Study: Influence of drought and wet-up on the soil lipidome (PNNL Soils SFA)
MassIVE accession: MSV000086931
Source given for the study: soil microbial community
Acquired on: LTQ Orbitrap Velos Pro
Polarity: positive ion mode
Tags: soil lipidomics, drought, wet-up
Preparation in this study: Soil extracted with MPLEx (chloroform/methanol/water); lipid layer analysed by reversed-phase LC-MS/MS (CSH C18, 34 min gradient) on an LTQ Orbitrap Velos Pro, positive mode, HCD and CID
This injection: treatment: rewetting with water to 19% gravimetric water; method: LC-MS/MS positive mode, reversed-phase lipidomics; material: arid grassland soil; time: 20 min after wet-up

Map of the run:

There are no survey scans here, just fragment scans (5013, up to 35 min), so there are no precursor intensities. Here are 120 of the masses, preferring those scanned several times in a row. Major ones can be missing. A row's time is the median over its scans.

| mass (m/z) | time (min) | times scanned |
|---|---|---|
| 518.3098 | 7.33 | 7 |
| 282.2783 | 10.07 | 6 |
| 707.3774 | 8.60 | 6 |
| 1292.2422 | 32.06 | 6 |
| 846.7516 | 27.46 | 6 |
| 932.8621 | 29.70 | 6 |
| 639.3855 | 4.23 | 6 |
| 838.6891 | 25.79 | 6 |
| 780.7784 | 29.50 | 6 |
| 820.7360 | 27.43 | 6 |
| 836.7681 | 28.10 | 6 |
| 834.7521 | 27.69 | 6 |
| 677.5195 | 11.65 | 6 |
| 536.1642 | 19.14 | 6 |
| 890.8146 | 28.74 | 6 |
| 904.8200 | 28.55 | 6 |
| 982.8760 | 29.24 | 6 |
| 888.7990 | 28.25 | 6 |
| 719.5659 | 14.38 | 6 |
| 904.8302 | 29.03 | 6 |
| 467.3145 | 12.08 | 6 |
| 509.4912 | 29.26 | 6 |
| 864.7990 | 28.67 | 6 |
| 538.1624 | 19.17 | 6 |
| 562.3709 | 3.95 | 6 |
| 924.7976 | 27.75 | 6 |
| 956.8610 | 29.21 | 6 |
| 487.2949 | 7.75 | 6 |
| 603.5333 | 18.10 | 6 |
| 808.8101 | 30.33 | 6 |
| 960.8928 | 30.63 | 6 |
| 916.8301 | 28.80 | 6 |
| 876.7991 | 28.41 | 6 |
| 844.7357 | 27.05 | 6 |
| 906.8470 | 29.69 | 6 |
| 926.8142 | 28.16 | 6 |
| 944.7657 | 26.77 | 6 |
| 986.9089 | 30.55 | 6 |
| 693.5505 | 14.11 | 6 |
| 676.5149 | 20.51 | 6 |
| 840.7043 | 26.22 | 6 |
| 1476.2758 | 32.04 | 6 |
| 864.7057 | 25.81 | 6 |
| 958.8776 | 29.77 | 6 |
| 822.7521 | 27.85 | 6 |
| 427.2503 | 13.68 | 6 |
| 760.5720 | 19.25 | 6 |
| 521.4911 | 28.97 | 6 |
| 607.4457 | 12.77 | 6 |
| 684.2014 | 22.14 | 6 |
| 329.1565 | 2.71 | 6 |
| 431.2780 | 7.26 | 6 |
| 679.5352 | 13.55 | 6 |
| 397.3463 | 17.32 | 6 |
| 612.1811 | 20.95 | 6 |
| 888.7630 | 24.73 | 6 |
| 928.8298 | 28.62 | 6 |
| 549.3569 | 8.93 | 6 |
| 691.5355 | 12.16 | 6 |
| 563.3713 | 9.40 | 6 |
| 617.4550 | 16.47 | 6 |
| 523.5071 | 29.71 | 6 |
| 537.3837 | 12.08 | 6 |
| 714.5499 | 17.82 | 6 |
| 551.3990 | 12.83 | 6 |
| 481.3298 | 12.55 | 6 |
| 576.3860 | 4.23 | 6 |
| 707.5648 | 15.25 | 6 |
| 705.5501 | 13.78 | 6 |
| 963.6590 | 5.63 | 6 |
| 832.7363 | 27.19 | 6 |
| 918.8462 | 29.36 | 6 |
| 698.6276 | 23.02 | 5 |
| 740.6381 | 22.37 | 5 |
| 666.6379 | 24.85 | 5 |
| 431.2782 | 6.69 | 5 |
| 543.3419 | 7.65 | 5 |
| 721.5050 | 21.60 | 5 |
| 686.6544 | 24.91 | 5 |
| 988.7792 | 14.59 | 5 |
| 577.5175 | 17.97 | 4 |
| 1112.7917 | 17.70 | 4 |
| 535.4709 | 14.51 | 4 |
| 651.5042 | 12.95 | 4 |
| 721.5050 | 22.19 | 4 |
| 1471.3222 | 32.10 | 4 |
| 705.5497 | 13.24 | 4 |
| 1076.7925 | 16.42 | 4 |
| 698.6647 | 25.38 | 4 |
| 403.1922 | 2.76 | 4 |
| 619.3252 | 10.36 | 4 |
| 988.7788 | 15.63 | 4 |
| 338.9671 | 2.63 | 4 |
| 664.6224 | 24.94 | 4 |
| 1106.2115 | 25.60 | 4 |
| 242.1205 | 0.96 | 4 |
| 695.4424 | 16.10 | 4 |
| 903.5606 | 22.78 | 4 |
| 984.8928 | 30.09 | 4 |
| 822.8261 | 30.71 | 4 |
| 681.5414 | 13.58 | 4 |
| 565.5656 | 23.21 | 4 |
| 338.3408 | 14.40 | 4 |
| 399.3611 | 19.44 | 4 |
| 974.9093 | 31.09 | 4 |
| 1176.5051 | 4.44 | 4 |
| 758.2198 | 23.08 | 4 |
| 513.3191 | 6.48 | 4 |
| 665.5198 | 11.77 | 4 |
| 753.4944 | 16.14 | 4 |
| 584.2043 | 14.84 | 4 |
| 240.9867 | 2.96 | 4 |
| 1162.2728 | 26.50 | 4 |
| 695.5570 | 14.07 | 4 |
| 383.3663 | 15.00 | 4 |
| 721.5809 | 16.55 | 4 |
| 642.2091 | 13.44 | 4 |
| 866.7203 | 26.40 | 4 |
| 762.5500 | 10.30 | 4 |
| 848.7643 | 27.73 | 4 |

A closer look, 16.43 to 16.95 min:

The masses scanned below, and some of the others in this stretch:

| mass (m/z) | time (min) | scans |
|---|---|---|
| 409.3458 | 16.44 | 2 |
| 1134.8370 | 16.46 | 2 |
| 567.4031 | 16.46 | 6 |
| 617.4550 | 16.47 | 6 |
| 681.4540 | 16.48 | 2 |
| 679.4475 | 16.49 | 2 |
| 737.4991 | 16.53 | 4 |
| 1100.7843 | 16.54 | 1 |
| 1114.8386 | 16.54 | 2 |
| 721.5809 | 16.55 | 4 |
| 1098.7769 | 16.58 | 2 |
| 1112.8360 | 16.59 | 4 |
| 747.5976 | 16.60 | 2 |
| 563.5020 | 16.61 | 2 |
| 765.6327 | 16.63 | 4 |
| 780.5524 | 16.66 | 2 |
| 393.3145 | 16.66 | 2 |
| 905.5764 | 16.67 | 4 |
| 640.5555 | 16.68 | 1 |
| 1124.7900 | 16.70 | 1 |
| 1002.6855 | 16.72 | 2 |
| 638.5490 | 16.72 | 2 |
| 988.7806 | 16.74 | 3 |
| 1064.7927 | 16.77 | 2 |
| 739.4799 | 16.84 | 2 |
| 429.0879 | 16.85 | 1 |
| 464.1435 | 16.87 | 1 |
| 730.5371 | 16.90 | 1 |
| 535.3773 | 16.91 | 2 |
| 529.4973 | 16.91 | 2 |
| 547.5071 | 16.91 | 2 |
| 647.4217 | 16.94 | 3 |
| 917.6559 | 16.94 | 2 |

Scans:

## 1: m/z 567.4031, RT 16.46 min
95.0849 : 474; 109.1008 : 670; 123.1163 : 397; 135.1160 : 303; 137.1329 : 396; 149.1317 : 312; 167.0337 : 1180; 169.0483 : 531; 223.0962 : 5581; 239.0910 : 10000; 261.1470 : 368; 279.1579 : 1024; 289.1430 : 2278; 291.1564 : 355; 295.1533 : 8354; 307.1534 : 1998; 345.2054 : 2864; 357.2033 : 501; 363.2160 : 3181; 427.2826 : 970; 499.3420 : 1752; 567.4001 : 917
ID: [M+H]+ of C36H54O5; a weak lead is Furoadhyperforin B, CCC(C)C(=O)C12C(=O)C3=C(OC(C(C)(C)O)C3)C(CC=C(C)C)(CC(CC=C(C)C)C1(C)CCC=C(C)C)C2=O or something close to it. Likely class: Prenol lipids.
Annotated peaks:
- 95.0849 C7H11+
- 109.1008 C8H13+
- 167.0337 C8H7O4+
- 169.0483 C8H9O4+
- 223.0962 C12H15O4+
- 239.0910 C12H15O5+
- 279.1579 C16H23O4+
- 289.1430 C17H21O4+
- 295.1533 C16H23O5+
- 307.1534 C17H23O5+
- 345.2054 C21H29O4+
- 363.2160 C21H31O5+
- 427.2826 C27H39O4+
- 499.3420 C31H47O5+
- 567.4001 C36H55O5+ precursor

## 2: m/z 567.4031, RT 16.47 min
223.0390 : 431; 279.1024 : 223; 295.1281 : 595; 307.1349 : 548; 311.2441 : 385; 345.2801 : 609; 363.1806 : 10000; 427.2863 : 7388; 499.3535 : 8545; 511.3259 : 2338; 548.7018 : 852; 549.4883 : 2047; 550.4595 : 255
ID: Ion formula C36H55O5+; adduct and structure open. A better scan would help confirm this.

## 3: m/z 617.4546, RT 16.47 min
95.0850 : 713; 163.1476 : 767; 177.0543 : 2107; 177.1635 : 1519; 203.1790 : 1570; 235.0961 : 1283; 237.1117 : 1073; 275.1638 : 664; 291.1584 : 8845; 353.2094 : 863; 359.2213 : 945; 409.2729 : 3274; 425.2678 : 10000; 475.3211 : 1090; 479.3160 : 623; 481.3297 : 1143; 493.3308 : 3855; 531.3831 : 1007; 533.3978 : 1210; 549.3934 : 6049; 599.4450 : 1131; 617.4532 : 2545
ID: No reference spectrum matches. Tentative formulas, best first: C41H61O4+ 0.87. The first would be C41H60O4 as [M+H]+. Under C41H61O4+: peaks explained: 599.4450 C41H59O3+, 549.3934 C36H53O4+, 533.3978 C36H53O3+, 531.3831 C36H51O3+, 493.3308 C32H45O4+, 481.3297 C31H45O4+, 479.3160 C31H43O4+, 475.3211 C32H43O3+, 425.2678 C27H37O4+, 409.2729 C27H37O3+, 359.2213 C22H31O4+, 353.2094 C23H29O3+, 291.1584 C17H23O4+, 275.1638 C17H23O3+, 237.1117 C13H17O4+, 235.0961 C13H15O4+, 203.1790 C15H23+, 177.1635 C13H21+, 177.0543 C10H9O3+, 163.1476 C12H19+, 95.0850 C7H11+. Losses from the precursor: H2O to 599.4450, C5H8 to 549.3934.

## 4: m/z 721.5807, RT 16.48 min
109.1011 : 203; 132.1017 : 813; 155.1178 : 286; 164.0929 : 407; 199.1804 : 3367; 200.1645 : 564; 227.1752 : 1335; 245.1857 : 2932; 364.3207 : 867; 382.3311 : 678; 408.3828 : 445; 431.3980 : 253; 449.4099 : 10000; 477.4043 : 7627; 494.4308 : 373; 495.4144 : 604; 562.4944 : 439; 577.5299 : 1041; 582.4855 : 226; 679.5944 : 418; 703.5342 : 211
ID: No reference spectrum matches. Tentative formulas, best first: C41H77N4O6+ 0.09. Fragments with one fitting formula: 132.1017 C6H14NO2+.

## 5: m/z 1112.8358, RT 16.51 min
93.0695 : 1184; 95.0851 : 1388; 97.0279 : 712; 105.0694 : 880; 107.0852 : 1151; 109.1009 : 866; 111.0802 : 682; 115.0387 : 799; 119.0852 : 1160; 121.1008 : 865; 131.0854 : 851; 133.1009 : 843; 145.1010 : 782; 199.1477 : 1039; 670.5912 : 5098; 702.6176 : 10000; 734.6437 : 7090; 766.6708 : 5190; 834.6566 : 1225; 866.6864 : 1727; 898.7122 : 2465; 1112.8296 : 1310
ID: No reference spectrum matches. No formula scored well. Fragments with one fitting formula: 145.1010 C11H13+, 133.1009 C10H13+, 131.0854 C10H11+, 121.1008 C9H13+, 119.0852 C9H11+, 115.0387 C5H7O3+, 111.0802 C7H11O+, 109.1009 C8H13+, 107.0852 C8H11+, 105.0694 C8H9+, 95.0851 C7H11+, 93.0695 C7H9+.

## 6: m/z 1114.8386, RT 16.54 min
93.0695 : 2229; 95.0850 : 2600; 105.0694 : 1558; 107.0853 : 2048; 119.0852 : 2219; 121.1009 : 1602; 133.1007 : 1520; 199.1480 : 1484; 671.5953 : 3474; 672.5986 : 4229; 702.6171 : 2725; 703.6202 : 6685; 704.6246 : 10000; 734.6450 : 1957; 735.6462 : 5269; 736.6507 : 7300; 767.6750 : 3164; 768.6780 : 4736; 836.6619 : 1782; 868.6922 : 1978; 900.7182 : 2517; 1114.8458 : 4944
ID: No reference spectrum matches. No formula scored well. Fragments with one fitting formula: 133.1007 C10H13+, 121.1009 C9H13+, 119.0852 C9H11+, 107.0853 C8H11+, 105.0694 C8H9+, 95.0850 C7H11+, 93.0695 C7H9+.

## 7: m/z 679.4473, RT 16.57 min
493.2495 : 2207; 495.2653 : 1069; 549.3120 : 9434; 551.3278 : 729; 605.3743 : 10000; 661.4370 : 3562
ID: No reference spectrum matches. Tentative formulas, best first: C32H63N4O11+ 0.12. Losses from the precursor: H2O to 661.4370.

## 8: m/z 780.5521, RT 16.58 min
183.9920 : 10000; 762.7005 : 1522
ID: Ion formula probably C44H79NO8P+. Likely class: Glycerophospholipids.
Annotated peaks:
- 183.9920 C7H5O4P+•

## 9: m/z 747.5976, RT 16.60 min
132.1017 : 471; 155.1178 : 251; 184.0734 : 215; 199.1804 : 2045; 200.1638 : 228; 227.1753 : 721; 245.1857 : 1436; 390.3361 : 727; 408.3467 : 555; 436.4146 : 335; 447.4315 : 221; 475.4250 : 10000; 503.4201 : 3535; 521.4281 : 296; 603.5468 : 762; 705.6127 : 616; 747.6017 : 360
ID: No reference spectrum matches. Tentative formulas, best first: C41H84N2O7P+ 0.59. The first would be C41H83N2O7P as [M+H]+. Under C41H84N2O7P+: fragments: 503.4201 C29H60O4P+, 475.4250 C28H60O3P+, 408.3467 C25H46NO3+, 390.3361 C25H44NO2+, 245.1857 C12H25N2O3+, 227.1753 C12H23N2O2+, 199.1804 C11H23N2O+, 132.1017 C6H14NO2+.

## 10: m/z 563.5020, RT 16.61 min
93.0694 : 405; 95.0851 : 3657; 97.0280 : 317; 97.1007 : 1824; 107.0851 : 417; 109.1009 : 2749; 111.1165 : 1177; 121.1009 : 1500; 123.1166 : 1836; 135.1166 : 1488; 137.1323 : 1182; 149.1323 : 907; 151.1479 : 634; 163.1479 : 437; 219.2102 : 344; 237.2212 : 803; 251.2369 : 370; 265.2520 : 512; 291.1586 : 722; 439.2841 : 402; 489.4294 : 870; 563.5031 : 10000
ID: Ion formula C36H67O4+; adduct and structure open. Likely class: Glycerolipids.
Annotated peaks:
- 93.0694 C7H9+
- 95.0851 C7H11+
- 97.0280 C5H5O2+
- 97.1007 C7H13+
- 107.0851 C8H11+
- 109.1009 C8H13+
- 111.1165 C8H15+
- 121.1009 C9H13+
- 123.1166 C9H15+
- 135.1166 C10H15+
- 137.1323 C10H17+
- 149.1323 C11H17+
- 151.1479 C11H19+
- 163.1479 C12H19+
- 219.2102 C16H27+
- 237.2212 C16H29O+
- 251.2369 C17H31O+
- 265.2520 C18H33O+
- 489.4294 C32H57O3+
- 563.5031 C36H67O4+ precursor

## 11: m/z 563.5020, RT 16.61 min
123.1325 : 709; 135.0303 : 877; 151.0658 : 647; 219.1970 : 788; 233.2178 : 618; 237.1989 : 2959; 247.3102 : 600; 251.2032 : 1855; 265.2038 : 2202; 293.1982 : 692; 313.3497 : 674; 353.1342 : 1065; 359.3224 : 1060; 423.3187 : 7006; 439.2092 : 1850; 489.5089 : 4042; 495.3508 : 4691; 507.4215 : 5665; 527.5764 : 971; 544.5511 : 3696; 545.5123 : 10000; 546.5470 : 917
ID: Ion formula probably C36H67O4+. A better scan would help confirm this. Much of the strong signal is not assigned to this ion.

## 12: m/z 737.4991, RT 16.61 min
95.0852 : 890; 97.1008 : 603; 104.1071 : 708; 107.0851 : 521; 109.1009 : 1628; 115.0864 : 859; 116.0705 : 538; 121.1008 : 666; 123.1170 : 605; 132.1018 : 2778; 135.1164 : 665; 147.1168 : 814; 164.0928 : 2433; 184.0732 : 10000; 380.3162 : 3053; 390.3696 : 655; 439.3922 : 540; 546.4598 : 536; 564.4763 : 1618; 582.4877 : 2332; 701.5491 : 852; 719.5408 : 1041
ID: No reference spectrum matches. No formula scored well. Fragments with one fitting formula: 147.1168 C11H15+, 135.1164 C10H15+, 132.1018 C6H14NO2+, 123.1170 C9H15+, 121.1008 C9H13+, 116.0705 C5H10NO2+, 115.0864 C5H11N2O+, 109.1009 C8H13+, 107.0851 C8H11+, 104.1071 C5H14NO+, 97.1008 C7H13+, 95.0852 C7H11+.

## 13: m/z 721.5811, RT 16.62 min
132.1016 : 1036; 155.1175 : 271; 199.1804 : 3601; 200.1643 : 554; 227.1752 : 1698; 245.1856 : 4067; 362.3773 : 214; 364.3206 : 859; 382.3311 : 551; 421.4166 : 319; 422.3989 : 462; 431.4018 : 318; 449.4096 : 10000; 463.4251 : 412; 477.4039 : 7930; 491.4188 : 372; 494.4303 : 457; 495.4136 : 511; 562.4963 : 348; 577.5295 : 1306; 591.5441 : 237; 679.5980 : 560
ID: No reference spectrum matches. Tentative formulas, best first: C41H77N4O6+ 0.13. Fragments with one fitting formula: 132.1016 C6H14NO2+.

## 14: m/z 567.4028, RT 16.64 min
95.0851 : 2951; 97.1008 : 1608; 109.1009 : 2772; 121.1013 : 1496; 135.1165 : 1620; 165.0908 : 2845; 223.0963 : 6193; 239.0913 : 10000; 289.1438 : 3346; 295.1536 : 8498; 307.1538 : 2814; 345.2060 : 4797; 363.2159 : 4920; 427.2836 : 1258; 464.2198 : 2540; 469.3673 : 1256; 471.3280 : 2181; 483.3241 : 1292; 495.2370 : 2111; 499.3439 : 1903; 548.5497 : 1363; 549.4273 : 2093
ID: [M+H]+ of C36H54O5; a weak lead is Furoadhyperforin B, CCC(C)C(=O)C12C(=O)C3=C(OC(C(C)(C)O)C3)C(CC=C(C)C)(CC(CC=C(C)C)C1(C)CCC=C(C)C)C2=O or something close to it. Likely class: Prenol lipids.
Annotated peaks:
- 95.0851 C7H11+
- 97.1008 C7H13+
- 109.1009 C8H13+
- 121.1013 C9H13+
- 135.1165 C10H15+
- 165.0908 C10H13O2+
- 223.0963 C12H15O4+
- 239.0913 C12H15O5+
- 289.1438 C17H21O4+
- 295.1536 C16H23O5+
- 307.1538 C17H23O5+
- 345.2060 C21H29O4+
- 363.2159 C21H31O5+
- 427.2836 C27H39O4+
- 469.3673 C31H49O3+
- 483.3241 C34H43O2+

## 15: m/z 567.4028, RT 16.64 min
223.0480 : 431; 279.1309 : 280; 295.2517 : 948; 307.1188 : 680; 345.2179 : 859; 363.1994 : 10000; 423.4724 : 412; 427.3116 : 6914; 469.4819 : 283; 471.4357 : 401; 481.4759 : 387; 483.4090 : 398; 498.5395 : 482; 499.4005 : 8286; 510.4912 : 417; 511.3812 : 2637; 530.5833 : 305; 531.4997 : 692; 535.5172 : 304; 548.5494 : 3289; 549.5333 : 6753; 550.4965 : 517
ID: Ion formula C36H55O5+; adduct and structure open. A better scan would help confirm this. Much of the strong signal is not assigned to this ion.

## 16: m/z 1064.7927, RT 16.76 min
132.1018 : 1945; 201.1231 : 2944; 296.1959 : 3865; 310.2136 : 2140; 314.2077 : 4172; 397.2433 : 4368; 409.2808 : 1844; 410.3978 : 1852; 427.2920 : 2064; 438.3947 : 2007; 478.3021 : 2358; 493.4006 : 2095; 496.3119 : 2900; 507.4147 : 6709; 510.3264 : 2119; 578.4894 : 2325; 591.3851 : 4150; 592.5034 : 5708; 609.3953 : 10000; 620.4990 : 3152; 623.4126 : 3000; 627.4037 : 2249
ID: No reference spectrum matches. No formula scored well. Fragments with one fitting formula: 132.1018 C6H14NO2+.

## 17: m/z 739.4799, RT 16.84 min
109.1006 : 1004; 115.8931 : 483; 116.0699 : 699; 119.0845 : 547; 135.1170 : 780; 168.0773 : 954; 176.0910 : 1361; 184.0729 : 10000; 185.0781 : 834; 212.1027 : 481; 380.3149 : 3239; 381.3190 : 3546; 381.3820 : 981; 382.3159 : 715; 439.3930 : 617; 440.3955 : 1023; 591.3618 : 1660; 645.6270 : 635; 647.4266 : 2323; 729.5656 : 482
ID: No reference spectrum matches. No formula scored well. Fragments with one fitting formula: 135.1170 C10H15+, 119.0845 C9H11+, 116.0699 C5H10NO2+, 109.1006 C8H13+.

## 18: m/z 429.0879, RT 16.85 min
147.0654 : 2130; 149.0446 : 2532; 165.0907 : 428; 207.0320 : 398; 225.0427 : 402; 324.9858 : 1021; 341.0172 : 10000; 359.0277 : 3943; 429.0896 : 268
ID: Reads as siloxane background ion.

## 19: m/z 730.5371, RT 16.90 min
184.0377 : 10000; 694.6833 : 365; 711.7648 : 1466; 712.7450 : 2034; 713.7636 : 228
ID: Ion formula probably C40H77NO8P+. A better scan would help confirm this.

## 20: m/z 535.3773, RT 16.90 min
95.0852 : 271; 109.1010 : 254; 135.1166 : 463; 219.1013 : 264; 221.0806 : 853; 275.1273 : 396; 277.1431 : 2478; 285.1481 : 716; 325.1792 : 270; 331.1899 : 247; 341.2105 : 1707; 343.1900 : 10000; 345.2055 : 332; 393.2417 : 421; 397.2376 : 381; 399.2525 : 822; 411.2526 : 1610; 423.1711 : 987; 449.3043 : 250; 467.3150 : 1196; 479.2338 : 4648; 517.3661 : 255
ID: Ion formula probably C35H51O4+. Likely class: Prenol lipids.
Annotated peaks:
- 135.1166 C10H15+
- 221.0806 C12H13O4+
- 277.1431 C16H21O4+
- 285.1481 C18H21O3+
- 341.2105 C22H29O3+
- 343.1900 C21H27O4+
- 393.2417 C26H33O3+
- 399.2525 C25H35O4+
- 411.2526 C26H35O4+
- 467.3150 C30H43O4+

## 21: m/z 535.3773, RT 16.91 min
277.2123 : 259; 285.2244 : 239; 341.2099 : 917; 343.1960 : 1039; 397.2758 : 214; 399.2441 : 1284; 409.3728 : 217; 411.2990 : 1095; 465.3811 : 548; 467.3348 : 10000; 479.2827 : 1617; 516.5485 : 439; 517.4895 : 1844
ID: Ion formula probably C35H51O4+. A better scan would help confirm this.

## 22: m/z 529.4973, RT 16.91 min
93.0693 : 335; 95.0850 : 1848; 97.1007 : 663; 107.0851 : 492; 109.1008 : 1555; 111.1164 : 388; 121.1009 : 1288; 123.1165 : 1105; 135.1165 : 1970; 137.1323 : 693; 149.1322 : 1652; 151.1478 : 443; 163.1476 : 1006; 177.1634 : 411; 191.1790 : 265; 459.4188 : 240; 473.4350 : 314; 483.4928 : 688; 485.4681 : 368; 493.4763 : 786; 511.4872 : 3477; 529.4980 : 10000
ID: Ion formula probably C36H65O2+.
Annotated peaks:
- 93.0693 C7H9+
- 95.0850 C7H11+
- 97.1007 C7H13+
- 107.0851 C8H11+
- 109.1008 C8H13+
- 111.1164 C8H15+
- 121.1009 C9H13+
- 123.1165 C9H15+
- 135.1165 C10H15+
- 137.1323 C10H17+
- 149.1322 C11H17+
- 151.1478 C11H19+
- 163.1476 C12H19+
- 177.1634 C13H21+
- 191.1790 C14H23+
- 459.4188 C31H55O2+
- 473.4350 C32H57O2+
- 483.4928 C35H63+
- 493.4763 C36H61+
- 511.4872 C36H63O+
- 529.4980 C36H65O2+ precursor

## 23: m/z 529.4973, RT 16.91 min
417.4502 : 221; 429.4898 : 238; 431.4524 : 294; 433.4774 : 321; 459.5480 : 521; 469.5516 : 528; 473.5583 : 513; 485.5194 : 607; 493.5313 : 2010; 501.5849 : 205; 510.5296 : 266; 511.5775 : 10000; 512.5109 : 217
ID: Ion formula probably C36H65O2+. A better scan would help confirm this. Much of the strong signal is not assigned to this ion.

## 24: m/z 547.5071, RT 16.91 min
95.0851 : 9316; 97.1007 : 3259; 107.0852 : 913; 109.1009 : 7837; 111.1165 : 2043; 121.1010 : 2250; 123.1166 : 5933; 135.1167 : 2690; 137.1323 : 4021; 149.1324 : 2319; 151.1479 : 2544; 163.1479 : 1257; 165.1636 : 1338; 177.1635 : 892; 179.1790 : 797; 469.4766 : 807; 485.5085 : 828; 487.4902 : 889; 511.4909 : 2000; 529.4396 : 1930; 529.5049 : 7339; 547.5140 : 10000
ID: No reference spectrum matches. No formula scored well. Fragments with one fitting formula: 165.1636 C12H21+, 163.1479 C12H19+, 151.1479 C11H19+, 149.1324 C11H17+, 137.1323 C10H17+, 135.1167 C10H15+, 123.1166 C9H15+, 121.1010 C9H13+, 111.1165 C8H15+, 109.1009 C8H13+, 107.0852 C8H11+, 97.1007 C7H13+, 95.0851 C7H11+.

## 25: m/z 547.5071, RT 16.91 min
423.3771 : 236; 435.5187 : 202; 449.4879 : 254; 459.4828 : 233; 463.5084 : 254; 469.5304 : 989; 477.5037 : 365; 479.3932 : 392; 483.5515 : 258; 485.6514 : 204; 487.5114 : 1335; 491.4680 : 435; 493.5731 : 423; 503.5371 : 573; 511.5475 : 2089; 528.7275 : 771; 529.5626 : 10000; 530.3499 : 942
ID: Ion formula probably C36H67O3+. A better scan would help confirm this. Much of the strong signal is not assigned to this ion.

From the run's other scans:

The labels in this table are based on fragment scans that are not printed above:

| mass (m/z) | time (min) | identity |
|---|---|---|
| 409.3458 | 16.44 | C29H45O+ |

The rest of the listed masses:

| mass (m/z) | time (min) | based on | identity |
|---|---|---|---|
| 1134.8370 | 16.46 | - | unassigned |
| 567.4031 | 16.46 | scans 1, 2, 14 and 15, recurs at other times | tentatively Furoadhyperforin B or an isomer, C36H54O5 [M+H]+ (perhaps background, or a peak's tail) |
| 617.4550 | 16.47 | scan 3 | unassigned |
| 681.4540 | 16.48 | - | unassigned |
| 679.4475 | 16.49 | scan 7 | unassigned |
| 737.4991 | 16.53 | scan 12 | unassigned |
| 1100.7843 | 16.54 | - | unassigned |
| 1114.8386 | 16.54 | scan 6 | unassigned |
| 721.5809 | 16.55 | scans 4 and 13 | unassigned |
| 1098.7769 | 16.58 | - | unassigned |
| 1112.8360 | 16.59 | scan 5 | unassigned |
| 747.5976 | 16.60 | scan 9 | unassigned |
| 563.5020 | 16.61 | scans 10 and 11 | C36H67O4+ |
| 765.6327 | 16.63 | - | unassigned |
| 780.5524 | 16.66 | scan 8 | tentatively C44H79NO8P+ |
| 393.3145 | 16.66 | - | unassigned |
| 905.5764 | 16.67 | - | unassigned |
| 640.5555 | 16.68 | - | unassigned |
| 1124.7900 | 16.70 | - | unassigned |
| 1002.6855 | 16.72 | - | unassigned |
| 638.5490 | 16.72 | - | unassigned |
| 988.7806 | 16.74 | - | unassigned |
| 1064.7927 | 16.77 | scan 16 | unassigned |
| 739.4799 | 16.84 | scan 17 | unassigned |
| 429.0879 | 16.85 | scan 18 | probably a siloxane background ion |
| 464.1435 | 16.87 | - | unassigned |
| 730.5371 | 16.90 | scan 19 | tentatively C40H77NO8P+ |
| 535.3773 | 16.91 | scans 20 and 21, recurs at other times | tentatively C35H51O4+ (perhaps background, or a peak's tail) |
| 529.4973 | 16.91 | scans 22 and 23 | tentatively C36H65O2+ |
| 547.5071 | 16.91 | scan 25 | tentatively C36H67O3+ (the spectrum may be mixed) |
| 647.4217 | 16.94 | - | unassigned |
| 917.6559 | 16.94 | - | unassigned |